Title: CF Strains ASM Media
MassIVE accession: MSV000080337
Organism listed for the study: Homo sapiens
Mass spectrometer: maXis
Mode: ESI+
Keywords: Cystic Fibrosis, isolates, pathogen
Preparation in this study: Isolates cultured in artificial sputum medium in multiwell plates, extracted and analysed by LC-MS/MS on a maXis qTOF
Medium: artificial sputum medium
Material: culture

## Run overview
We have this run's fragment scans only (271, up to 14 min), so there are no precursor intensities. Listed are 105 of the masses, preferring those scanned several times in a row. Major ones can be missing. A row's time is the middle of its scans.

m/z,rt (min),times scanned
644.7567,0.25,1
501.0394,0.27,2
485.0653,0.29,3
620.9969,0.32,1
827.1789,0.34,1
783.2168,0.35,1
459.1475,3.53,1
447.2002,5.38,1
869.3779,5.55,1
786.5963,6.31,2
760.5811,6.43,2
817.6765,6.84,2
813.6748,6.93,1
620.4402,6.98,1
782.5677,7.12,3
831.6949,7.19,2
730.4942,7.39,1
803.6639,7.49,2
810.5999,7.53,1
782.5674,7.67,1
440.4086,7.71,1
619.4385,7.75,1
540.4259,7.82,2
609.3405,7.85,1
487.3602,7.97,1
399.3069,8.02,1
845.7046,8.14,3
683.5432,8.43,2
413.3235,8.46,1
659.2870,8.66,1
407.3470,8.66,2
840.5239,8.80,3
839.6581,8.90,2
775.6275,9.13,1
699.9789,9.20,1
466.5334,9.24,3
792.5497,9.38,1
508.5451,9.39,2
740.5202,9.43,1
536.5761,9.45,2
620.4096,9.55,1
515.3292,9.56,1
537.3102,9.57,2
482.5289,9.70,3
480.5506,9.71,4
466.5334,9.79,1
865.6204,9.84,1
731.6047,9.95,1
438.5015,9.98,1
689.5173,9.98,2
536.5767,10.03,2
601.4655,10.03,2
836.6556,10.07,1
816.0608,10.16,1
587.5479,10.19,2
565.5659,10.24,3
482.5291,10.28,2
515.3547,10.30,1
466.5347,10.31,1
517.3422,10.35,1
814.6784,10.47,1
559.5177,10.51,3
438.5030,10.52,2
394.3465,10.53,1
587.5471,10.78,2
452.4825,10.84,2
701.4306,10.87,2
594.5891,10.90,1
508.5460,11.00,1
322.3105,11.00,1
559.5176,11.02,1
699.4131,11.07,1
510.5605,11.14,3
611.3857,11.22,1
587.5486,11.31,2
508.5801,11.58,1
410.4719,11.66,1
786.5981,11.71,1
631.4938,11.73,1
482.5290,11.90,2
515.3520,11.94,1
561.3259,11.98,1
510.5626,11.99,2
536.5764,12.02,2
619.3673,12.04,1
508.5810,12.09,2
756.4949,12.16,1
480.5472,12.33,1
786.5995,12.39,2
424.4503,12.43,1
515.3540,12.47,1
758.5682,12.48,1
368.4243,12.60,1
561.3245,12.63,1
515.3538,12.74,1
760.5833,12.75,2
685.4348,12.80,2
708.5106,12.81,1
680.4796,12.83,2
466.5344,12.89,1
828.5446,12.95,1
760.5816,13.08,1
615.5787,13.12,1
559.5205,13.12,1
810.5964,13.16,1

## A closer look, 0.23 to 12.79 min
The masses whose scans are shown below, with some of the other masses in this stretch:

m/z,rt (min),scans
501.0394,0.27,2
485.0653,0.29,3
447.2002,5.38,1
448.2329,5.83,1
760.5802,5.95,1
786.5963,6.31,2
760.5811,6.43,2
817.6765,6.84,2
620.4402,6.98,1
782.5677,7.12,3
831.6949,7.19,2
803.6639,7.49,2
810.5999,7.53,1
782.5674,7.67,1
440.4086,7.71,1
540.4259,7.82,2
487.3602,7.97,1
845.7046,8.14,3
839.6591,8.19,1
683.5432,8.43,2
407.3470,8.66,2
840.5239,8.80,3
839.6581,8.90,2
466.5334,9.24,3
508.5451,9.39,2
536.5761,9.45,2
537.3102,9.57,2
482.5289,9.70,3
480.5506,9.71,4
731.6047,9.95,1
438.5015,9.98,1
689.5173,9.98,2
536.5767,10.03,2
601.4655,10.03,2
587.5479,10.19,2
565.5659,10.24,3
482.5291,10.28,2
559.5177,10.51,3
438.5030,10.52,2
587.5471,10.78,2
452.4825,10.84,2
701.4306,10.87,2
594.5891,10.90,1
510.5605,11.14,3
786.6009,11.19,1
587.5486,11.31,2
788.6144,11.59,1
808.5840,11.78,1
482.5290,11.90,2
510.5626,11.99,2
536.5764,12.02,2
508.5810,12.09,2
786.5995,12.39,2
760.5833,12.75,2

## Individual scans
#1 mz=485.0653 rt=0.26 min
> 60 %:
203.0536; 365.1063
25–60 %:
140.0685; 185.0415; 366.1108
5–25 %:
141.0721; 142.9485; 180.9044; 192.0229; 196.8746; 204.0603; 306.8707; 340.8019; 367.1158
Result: Tentative formulas, best first: C17H22N2NaO9S2+, score 0.10. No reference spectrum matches.

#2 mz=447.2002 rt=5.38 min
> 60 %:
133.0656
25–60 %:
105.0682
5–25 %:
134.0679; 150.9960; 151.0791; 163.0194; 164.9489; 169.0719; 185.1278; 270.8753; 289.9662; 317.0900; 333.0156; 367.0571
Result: Tentative composition C24H31O8+. Some main peaks are unassigned, so the spectrum may be mixed.

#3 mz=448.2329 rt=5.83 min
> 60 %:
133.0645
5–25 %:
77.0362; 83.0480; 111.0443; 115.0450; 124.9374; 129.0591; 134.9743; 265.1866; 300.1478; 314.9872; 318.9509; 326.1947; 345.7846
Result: Tentative composition C24H34NO7+.
Annotated peaks: 83.0480 C5H7O+ | 111.0443 C6H7O2+ | 133.0645 C9H9O+ | 326.1947 C17H28NO5+

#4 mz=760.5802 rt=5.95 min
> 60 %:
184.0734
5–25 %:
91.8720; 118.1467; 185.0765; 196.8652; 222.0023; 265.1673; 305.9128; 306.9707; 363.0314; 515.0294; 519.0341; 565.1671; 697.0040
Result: A weak lead: PC 34:1, C42H82NO8P, [M+H]+. Some main peaks are unassigned, so the spectrum may be mixed.

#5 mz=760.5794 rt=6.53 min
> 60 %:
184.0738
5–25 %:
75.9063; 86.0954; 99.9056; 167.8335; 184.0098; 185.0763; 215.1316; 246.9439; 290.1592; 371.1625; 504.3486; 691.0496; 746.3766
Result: A weak lead: PC 34:1, C42H82NO8P, [M+H]+. This scan alone may not settle the call.
Annotated peaks: 86.0954 C5H12N+ | 184.0738 C5H15NO4P+ | 504.3486 C26H51NO6P+

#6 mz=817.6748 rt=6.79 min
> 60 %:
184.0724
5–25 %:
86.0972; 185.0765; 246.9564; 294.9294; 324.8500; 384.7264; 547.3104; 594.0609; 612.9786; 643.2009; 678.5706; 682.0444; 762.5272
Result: A weak lead: PC O-38:2, C46H90NO7P, [M+NH4]+. This scan alone may not settle the call.
Annotated peaks: 86.0972 C5H12N+ | 184.0724 C5H15NO4P+

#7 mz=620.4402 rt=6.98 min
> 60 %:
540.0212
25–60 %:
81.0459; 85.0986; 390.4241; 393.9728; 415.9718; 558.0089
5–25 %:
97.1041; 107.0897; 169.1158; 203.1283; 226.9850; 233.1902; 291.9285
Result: Tentative composition C32H62NO10+. This scan alone may not settle the call. Some main peaks are unassigned, so the spectrum may be mixed.

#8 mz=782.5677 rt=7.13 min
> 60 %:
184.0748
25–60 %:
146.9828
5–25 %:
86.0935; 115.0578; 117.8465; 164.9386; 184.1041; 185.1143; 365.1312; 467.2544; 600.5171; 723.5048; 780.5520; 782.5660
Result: Likely the lipid PC 36:4 (C44H80NO8P, [M+H]+).
Annotated peaks: 146.9828 C4H4O4P+ | 467.2544 C25H40O6P+ | 782.5660 precursor

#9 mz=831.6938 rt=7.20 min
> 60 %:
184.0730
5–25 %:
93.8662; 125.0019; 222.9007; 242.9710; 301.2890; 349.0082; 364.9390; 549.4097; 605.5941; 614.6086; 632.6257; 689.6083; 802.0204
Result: Tentative composition C47H96N2O7P+.
Annotated peaks: 184.0730 C5H15NO4P+ | 301.2890 C22H37+ | 614.6086 C38H80NO4+

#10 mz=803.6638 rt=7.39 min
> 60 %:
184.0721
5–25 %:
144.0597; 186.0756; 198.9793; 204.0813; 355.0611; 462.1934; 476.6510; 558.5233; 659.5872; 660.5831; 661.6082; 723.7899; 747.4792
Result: Tentative composition C45H92N2O7P+.
Annotated peaks: 184.0721 C5H15NO4P+ | 198.9793 C7H4O5P+ | 204.0813 C15H10N+

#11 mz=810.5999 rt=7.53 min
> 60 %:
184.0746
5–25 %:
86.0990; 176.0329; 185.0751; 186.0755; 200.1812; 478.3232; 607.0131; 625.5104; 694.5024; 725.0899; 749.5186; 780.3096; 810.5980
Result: Likely the lipid PC 38:4 (C46H84NO8P, [M+H]+).
Annotated peaks: 186.0755 C8H12NO4+ | 810.5980 precursor

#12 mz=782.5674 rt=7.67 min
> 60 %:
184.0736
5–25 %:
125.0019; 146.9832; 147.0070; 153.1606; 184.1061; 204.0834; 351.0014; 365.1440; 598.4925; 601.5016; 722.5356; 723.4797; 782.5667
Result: Likely the lipid PC 36:4 (C44H80NO8P, [M+H]+).
Annotated peaks: 146.9832 C4H4O4P+ | 184.0736 C5H15NO4P+ | 598.4925 C35H69NO4P+ | 782.5667 precursor

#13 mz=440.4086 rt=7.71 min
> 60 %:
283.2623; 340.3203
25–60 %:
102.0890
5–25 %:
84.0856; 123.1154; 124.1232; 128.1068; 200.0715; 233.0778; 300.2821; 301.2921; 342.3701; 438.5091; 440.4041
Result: Tentative composition C27H54NO3+. This scan alone may not settle the call.
Annotated peaks: 128.1068 C7H14NO+ | 283.2623 C18H35O2+ | 340.3203 C21H42NO2+

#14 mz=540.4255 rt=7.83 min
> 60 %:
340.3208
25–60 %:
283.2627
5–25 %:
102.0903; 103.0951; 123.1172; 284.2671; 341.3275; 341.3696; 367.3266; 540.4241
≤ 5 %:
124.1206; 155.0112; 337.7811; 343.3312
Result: Ion C31H58NO6+, likely [M+H]+ of C31H57NO6; structure open.
Chance of each structure for C31H57NO6 [M+H]+: CCCCCCCCCCCCCCCC(=O)OCCN1C(C)(C)CC(OC(=O)CCC(=O)O)CC1(C)C (in silico) (0.23) | not listed (0.77)
Annotated peaks: 102.0903 C5H12NO+ | 123.1172 C9H15+ | 283.2627 C18H35O2+ | 340.3208 C21H42NO2+ | 540.4241 precursor

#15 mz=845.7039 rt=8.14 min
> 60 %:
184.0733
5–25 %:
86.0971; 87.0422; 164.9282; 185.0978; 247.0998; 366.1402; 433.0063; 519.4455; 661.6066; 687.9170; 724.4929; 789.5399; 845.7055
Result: A weak lead: PC O-40:2, C48H94NO7P, [M+NH4]+. This scan alone may not settle the call.
Annotated peaks: 86.0971 C5H12N+ | 184.0733 C5H15NO4P+ | 845.7055 precursor

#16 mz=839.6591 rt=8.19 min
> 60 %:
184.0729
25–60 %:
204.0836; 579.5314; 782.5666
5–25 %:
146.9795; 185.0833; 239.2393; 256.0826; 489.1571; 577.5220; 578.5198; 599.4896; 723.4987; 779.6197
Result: Tentative composition C46H93N2NaO7P+. Another ion of the same compound would help confirm this.

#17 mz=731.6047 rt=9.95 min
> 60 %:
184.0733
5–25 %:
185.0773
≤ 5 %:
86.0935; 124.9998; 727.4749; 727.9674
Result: SM 36:1;O2, C41H83N2O6P, [M+H]+; sphingomyelin by its class-specific fragments.
Annotated peaks: 124.9998 C2H6O4P+ | 184.0733 C5H15NO4P+

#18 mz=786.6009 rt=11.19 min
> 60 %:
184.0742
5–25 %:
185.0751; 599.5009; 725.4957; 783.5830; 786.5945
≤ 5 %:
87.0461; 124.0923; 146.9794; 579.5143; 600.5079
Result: Ion formula C44H85NO8P+; adduct and structure open.
Annotated peaks: 600.5079 C35H71NO4P+ | 786.5945 precursor

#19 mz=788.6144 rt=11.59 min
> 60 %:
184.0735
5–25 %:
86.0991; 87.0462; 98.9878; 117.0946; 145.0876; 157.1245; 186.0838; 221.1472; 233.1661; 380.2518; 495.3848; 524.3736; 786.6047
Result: [M+H]+ of PC 36:1, C44H86NO8P (rule-based lipid annotation).
Annotated peaks: 184.0735 C5H15NO4P+ | 524.3736 C26H55NO7P+

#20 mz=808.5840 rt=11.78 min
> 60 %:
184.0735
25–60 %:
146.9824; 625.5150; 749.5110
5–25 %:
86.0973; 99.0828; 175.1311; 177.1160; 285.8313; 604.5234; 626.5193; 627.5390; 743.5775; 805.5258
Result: Ion formula C44H84NNaO8P+; adduct and structure open. Class: Glycerophospholipids. Another ion of the same compound would help confirm this.
Annotated peaks: 86.0973 C5H12N+ | 146.9824 C2H5NaO4P+ | 627.5390 C41H71O4+ | 749.5110 C41H75NaO8P+ loss of C3H9N

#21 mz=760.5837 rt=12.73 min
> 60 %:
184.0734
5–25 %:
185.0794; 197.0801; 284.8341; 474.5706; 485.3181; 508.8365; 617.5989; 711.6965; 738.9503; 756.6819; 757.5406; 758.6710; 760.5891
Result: Fragments are those of a phosphatidylcholine. Mass fits PC 34:1, C42H82NO8P, as [M+H]+.
Annotated peaks: 184.0734 C5H15NO4P+ | 197.0801 C10H13O4+ | 760.5891 precursor

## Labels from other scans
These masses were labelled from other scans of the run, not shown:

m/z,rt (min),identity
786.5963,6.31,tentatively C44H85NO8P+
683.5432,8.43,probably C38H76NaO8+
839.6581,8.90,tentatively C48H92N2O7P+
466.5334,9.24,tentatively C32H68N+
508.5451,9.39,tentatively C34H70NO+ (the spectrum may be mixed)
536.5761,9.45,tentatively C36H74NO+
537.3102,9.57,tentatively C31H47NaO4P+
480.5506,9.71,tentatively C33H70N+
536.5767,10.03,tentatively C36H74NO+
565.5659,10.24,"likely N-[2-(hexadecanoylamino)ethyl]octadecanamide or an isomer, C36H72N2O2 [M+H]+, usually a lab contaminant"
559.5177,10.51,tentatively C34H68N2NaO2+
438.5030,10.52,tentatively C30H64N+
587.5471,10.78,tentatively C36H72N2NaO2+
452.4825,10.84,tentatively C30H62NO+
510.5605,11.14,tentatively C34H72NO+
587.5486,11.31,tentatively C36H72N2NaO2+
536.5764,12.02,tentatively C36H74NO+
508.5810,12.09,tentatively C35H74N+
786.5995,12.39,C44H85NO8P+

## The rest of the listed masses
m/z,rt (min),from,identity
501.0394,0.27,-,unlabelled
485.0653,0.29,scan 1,unlabelled
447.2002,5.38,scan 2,tentatively C24H31O8+ (the spectrum may be mixed)
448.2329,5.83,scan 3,tentatively C24H34NO7+
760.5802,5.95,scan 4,"tentatively PC 34:1, C42H82NO8P [M+H]+ (the spectrum may be mixed)"
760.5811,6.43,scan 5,"tentatively PC 34:1, C42H82NO8P [M+H]+"
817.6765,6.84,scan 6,"tentatively PC O-38:2, C46H90NO7P [M+NH4]+"
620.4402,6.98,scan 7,tentatively C32H62NO10+ (the spectrum may be mixed)
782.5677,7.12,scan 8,"likely PC 36:4, C44H80NO8P [M+H]+"
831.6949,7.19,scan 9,tentatively C47H96N2O7P+
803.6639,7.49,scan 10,tentatively C45H92N2O7P+
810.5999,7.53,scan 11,"likely PC 38:4, C46H84NO8P [M+H]+"
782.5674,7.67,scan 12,"likely PC 36:4, C44H80NO8P [M+H]+"
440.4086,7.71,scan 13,tentatively C27H54NO3+
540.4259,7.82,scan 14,probably C31H57NO6 [M+H]+
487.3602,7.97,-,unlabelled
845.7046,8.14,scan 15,"tentatively PC O-40:2, C48H94NO7P [M+NH4]+"
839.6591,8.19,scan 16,tentatively C46H93N2NaO7P+
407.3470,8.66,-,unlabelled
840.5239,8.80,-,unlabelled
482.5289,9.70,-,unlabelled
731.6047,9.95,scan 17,"SM 36:1;O2, C41H83N2O6P [M+H]+"
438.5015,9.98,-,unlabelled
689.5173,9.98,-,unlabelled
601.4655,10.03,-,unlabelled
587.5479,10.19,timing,"probably [M+Na]+ of the molecule that gives 565.5659 (likely N-[2-(hexadecanoylamino)ethyl]octadecanamide or an isomer), usually a lab contaminant"
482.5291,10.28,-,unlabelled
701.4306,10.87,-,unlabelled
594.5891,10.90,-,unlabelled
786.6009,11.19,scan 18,C44H85NO8P+
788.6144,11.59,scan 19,"PC 36:1, C44H86NO8P [M+H]+"
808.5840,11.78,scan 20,probably C44H84NNaO8P+
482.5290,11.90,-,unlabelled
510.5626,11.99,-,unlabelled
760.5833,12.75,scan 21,"PC 34:1, C42H82NO8P [M+H]+"

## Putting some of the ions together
- At 10.24 min, 2 masses probably come from one molecule, likely N-[2-(hexadecanoylamino)ethyl]octadecanamide or an isomer (C36H72N2O2), usually a lab contaminant: 565.5659 [M+H]+ and 587.5479 [M+Na]+.